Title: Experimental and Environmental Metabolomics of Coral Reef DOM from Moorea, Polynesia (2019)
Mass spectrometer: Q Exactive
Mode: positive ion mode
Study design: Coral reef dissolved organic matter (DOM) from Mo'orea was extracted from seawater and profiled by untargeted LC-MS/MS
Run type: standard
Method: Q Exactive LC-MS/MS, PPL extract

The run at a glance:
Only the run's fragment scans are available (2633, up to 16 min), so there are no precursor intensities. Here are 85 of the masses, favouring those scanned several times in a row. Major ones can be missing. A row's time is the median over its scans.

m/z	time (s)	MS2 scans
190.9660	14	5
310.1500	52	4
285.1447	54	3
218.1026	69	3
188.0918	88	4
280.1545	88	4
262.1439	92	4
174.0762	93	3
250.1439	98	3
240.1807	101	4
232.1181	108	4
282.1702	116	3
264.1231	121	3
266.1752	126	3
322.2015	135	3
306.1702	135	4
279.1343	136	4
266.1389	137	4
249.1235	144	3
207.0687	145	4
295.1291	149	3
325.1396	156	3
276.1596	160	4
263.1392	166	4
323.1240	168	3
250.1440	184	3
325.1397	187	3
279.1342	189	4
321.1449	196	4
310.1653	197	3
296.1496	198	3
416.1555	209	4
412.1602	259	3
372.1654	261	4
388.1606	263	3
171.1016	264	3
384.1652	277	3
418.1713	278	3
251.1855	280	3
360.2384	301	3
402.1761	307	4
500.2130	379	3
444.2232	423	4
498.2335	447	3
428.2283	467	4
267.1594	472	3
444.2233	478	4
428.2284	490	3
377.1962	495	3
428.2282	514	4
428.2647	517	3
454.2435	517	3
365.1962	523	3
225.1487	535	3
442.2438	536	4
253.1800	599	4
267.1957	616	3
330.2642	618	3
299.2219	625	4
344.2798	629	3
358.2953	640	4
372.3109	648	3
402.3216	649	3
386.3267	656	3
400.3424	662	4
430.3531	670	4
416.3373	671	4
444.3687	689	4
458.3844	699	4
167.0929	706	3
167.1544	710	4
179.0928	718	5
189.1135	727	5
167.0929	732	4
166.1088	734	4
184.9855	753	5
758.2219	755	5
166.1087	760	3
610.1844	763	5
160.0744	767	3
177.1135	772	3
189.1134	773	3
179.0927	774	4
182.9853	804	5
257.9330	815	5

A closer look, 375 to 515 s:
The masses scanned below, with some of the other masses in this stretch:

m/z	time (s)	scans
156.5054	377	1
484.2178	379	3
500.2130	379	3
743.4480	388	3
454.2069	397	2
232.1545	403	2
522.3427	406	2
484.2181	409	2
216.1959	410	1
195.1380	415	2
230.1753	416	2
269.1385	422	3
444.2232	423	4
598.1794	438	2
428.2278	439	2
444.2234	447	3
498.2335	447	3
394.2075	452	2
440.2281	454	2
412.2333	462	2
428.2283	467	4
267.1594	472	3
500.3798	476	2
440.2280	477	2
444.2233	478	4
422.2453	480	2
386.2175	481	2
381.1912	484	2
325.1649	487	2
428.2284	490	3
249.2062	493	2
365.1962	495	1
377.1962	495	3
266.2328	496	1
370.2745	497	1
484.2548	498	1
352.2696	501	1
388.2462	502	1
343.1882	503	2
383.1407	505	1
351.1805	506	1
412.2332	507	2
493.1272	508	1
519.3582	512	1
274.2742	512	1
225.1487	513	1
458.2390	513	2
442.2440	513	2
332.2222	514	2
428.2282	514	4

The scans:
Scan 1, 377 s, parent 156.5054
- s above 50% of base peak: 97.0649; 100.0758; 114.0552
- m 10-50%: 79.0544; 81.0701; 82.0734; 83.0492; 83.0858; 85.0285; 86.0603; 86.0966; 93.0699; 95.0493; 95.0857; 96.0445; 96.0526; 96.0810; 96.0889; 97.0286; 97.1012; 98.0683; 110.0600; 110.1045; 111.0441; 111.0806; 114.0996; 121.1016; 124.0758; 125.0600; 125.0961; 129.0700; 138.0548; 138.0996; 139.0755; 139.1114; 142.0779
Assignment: No confident match or formula.

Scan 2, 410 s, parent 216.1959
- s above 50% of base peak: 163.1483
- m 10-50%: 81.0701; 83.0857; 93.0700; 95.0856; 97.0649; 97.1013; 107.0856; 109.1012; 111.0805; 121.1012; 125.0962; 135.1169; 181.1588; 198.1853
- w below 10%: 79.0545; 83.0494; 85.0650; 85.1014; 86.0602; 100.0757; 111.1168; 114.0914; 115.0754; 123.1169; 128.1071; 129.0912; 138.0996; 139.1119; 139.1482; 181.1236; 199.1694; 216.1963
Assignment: Fragment formulas: 181.1588 C12H21O+, 163.1483 C12H19+, 107.0856 C8H11+, 97.1013 C7H13+, 83.0857 C6H11+, 81.0701 C6H9+. The ion is C12H26NO2+.

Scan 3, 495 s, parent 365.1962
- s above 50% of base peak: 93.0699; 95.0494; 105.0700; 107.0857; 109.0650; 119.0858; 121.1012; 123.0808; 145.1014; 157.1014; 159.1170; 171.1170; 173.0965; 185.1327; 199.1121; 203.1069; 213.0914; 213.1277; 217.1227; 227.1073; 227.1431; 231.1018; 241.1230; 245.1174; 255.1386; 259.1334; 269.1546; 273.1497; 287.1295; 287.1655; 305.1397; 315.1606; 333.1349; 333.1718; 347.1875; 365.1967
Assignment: Losses from the precursor: C6H12O6 to 185.1327. Fragments: 255.1386 C17H19O2+, 245.1174 C15H17O3+, 157.1014 C12H13+, 145.1014 C11H13+. Likely formula C20H28O6 ([M+H]+, ion C20H29O6+).

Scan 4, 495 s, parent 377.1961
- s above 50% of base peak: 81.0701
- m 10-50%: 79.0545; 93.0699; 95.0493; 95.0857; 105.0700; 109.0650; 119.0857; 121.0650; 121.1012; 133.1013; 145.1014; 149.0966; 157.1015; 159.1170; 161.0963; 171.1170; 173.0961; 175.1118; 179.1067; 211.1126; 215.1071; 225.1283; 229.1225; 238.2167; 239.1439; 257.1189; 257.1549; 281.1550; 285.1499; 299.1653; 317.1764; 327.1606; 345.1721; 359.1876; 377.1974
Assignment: Assigned product ions: 299.1653 C19H23O3+, 119.0857 C9H11+, 95.0493 C6H7O+, 81.0701 C6H9+. Likely formula C21H28O6 ([M+H]+, ion C21H29O6+).

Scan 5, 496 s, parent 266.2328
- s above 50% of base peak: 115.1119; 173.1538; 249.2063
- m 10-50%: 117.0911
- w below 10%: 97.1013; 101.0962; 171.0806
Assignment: Losses from the precursor: NH3 to 249.2063. Peaks explained: 249.2063 C13H29O4+, 173.1538 C10H21O2+, 117.0911 C6H13O2+, 115.1119 C7H15O+. [M+NH4]+ of C13H28O4, probably Tri(propylene glycol) butyl ether, CCCCOCC(C)OCC(C)OCC(C)O.
Candidates for C13H28O4 [M+NH4]+, with the chance of each:
Tri(propylene glycol) butyl ether, CCCCOCC(C)OCC(C)OCC(C)O, p=71%
3-[3-(3-butoxypropoxy)propoxy]propan-1-ol, CCCCOCCCOCCCOCCCO, p=8%
something else, p=21%

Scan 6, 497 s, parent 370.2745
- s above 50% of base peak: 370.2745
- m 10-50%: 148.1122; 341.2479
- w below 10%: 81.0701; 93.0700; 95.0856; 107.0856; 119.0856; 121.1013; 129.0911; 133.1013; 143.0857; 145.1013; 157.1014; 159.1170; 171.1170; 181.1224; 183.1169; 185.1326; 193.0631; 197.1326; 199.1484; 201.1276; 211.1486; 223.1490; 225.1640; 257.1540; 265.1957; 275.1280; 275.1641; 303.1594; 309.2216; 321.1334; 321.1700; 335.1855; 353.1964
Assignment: Ranked ion formulas (unconfirmed): C24H36NO2+ 0.75. If C24H36NO2+: fragment formulas: 341.2479 C23H33O2+, 185.1326 C14H17+, 148.1122 C10H14N+, 145.1013 C11H13+.

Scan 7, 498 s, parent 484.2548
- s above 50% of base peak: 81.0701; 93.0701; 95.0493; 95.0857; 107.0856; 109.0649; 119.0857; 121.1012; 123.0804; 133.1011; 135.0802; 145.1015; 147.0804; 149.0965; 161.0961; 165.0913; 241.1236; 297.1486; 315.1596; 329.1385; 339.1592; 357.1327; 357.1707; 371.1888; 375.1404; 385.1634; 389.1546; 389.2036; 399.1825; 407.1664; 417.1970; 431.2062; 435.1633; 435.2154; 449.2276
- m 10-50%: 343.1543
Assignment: Assigned product ions: 119.0857 C9H11+, 109.0649 C7H9O+, 107.0856 C8H11+. Likely formula C24H34O9 ([M+NH4]+, ion C24H38NO9+).

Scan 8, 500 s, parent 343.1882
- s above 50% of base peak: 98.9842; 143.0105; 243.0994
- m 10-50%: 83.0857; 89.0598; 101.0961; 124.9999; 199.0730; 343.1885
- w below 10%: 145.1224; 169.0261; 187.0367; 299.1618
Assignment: Peaks explained: 243.0994 C8H20O6P+, 143.0105 C2H8O5P+, 98.9842 H4O4P+. Tentatively bis(2-butoxyethyl) 2-hydroxyethyl phosphate, CCCCOCCOP(=O)(OCCO)OCCOCCCC (C14H31O7P, [M+H]+).
Candidates for C14H31O7P [M+H]+, with the chance of each:
bis(2-butoxyethyl) 2-hydroxyethyl phosphate, CCCCOCCOP(=O)(OCCO)OCCOCCCC, p=63%
CCCCOCCOCCOP(=O)(O)OCCOCCCC (in silico), p=5%
something else, p=32%

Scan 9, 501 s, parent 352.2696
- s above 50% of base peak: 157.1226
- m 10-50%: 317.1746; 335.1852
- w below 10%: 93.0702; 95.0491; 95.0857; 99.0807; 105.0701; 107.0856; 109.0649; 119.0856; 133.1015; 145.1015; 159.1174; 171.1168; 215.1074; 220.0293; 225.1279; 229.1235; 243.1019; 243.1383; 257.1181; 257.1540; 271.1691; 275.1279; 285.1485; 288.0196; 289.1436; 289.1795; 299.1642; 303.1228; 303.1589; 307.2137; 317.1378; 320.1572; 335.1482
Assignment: Assigned product ions: 157.1226 C9H17O2+, 119.0856 C9H11+. [M+NH4]+ of C17H34O6; a weak lead is 2-[2-[2-(2-ethoxyethoxy)ethoxy]ethoxy]ethyl heptanoate, CCCCCCC(=O)OCCOCCOCCOCCOCC or something close to it. Class: Fatty Acyls.
Candidates for C17H34O6 [M+NH4]+, with the chance of each:
2-[2-[2-(2-ethoxyethoxy)ethoxy]ethoxy]ethyl heptanoate, CCCCCCC(=O)OCCOCCOCCOCCOCC, p=22%
something else, p=78%

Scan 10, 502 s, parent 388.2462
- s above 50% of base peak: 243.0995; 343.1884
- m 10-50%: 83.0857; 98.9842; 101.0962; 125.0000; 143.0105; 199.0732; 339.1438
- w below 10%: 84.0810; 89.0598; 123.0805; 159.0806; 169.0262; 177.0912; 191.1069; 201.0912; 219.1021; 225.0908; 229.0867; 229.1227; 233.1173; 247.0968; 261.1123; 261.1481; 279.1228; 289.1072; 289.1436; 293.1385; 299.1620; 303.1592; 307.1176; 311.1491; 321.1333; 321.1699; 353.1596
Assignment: Likely calcium adduct ion: CaC15H39N3O4Na+.

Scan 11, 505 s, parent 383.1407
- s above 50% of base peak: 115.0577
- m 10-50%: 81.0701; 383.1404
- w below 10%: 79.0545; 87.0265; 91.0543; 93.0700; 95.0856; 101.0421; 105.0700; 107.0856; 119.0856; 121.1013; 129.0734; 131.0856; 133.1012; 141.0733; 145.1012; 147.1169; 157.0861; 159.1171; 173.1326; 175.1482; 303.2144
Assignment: By mass alone: 133.1012 C10H13+, 95.0856 C7H11+, 93.0700 C7H9+, 81.0701 C6H9+, 79.0545 C6H7+.

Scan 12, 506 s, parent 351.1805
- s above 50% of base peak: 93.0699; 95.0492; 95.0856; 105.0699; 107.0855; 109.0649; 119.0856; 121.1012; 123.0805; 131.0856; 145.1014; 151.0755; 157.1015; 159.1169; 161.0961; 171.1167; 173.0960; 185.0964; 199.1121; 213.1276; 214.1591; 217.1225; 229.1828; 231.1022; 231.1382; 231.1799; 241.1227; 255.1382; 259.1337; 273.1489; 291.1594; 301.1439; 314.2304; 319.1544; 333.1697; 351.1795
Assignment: Losses from the precursor: H2O to 333.1697, CH4O to 319.1544, C2H4O2 to 291.1594, C6H12O6 to 171.1167. Fragments: 273.1489 C17H21O3+, 213.1276 C15H17O+, 145.1014 C11H13+. Likely formula C19H26O6 ([M+H]+, ion C19H27O6+).

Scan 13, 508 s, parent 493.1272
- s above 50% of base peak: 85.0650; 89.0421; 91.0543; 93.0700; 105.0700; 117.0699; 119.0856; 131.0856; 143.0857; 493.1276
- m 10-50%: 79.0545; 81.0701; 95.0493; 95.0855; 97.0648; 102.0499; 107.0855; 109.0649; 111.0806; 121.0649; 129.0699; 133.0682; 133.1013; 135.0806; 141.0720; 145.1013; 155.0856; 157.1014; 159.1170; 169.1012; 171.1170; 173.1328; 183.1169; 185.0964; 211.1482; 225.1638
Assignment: By mass alone: 143.0857 C11H11+, 131.0856 C10H11+, 105.0700 C8H9+, 93.0700 C7H9+, 85.0650 C5H9O+. Ranked ion formulas (unconfirmed): C22H25N2O9S+ 0.15. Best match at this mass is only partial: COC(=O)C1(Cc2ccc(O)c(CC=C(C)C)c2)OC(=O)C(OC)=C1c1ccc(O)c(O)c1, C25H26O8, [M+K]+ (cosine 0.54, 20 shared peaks).

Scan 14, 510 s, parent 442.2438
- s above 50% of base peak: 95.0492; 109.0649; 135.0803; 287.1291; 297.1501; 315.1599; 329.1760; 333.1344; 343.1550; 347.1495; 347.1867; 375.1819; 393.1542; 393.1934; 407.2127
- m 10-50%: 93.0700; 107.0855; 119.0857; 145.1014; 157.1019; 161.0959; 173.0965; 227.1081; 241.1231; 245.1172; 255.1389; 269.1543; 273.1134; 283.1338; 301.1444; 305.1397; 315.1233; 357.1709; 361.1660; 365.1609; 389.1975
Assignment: Assigned product ions: 343.1550 C20H23O5+, 329.1760 C20H25O4+, 315.1599 C19H23O4+. Likely formula C22H32O8 ([M+NH4]+, ion C22H36NO8+).

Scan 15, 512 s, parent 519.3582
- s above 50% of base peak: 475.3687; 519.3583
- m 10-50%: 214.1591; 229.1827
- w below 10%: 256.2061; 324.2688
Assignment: Losses from the precursor: CO2 to 475.3687. Assigned product ions: 475.3687 C32H47N2O+, 214.1591 C15H20N+. Likely formula C33H46N2O3 ([M+H]+, ion C33H47N2O3+).

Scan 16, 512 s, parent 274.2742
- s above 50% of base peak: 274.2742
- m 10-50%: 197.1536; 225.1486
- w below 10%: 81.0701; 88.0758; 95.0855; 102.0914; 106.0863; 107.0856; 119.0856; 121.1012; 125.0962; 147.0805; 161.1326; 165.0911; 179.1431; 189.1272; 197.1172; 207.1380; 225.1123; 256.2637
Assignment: Losses from the precursor: H2O to 256.2637. Fragment formulas: 256.2637 C16H34NO+, 125.0962 C8H13O+. The ion is C16H36NO2+.

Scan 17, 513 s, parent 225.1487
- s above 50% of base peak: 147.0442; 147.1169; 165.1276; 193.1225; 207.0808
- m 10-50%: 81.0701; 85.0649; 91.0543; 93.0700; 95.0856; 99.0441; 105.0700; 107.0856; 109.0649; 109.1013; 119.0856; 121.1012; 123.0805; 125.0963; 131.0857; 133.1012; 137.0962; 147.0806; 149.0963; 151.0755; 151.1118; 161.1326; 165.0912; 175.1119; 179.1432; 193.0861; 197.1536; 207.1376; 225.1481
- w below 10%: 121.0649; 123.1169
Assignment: Losses from the precursor: CO to 197.1536, CH4O to 193.1225, C2H4O2 to 165.1276, CH2O2 + H2O to 161.1326. Fragment formulas: 193.1225 C12H17O2+, 165.1276 C11H17O+, 147.1169 C11H15+. The ion is C13H21O3+.

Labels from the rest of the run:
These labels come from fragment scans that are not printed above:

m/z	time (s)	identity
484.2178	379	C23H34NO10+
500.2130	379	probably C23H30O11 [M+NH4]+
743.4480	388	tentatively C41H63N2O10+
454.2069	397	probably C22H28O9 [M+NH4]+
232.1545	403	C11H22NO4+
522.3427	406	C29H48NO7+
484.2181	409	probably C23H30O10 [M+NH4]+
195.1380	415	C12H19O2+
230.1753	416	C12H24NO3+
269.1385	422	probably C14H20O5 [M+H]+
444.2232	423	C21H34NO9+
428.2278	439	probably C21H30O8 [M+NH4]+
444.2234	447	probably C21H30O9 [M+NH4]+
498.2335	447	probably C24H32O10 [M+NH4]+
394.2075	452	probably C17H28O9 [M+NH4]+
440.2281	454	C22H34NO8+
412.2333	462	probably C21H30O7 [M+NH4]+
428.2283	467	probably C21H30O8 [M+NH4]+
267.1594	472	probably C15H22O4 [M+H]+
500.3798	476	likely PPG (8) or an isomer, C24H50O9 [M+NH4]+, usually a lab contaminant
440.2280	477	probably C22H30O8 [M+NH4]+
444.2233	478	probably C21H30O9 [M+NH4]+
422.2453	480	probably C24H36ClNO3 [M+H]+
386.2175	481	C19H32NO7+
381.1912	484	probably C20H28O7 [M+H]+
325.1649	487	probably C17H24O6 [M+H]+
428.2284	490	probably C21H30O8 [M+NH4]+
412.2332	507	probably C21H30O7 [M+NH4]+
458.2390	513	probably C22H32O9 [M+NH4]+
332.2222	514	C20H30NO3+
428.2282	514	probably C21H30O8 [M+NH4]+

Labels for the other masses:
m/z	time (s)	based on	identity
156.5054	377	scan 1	unlabelled
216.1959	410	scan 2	C12H26NO2+
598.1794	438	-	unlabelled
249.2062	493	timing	probably [M+H]+ of the molecule that gives 266.2328 (likely Tri(propylene glycol) butyl ether), usually a lab contaminant
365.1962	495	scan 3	probably C20H28O6 [M+H]+
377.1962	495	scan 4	probably C21H28O6 [M+H]+
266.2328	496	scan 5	likely Tri(propylene glycol) butyl ether, C13H28O4 [M+NH4]+, usually a lab contaminant
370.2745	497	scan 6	unlabelled
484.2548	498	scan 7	probably C24H34O9 [M+NH4]+
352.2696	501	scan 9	tentatively 2-[2-[2-(2-ethoxyethoxy)ethoxy]ethoxy]ethyl heptanoate or an isomer, C17H34O6 [M+NH4]+, usually a lab contaminant
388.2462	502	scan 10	probably a calcium adduct ion
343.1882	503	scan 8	tentatively bis(2-butoxyethyl) 2-hydroxyethyl phosphate, C14H31O7P [M+H]+, usually a lab contaminant
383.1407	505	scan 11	unlabelled
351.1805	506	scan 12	probably C19H26O6 [M+H]+
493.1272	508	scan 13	unlabelled
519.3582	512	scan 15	probably C33H46N2O3 [M+H]+
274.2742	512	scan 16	probably C16H36NO2+
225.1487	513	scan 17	C13H21O3+
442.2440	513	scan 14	probably C22H32O8 [M+NH4]+

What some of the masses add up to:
- At 496 s, 2 masses probably come from one molecule, likely Tri(propylene glycol) butyl ether (C13H28O4), usually a lab contaminant: 266.2328 [M+NH4]+ and 249.2062 [M+H]+.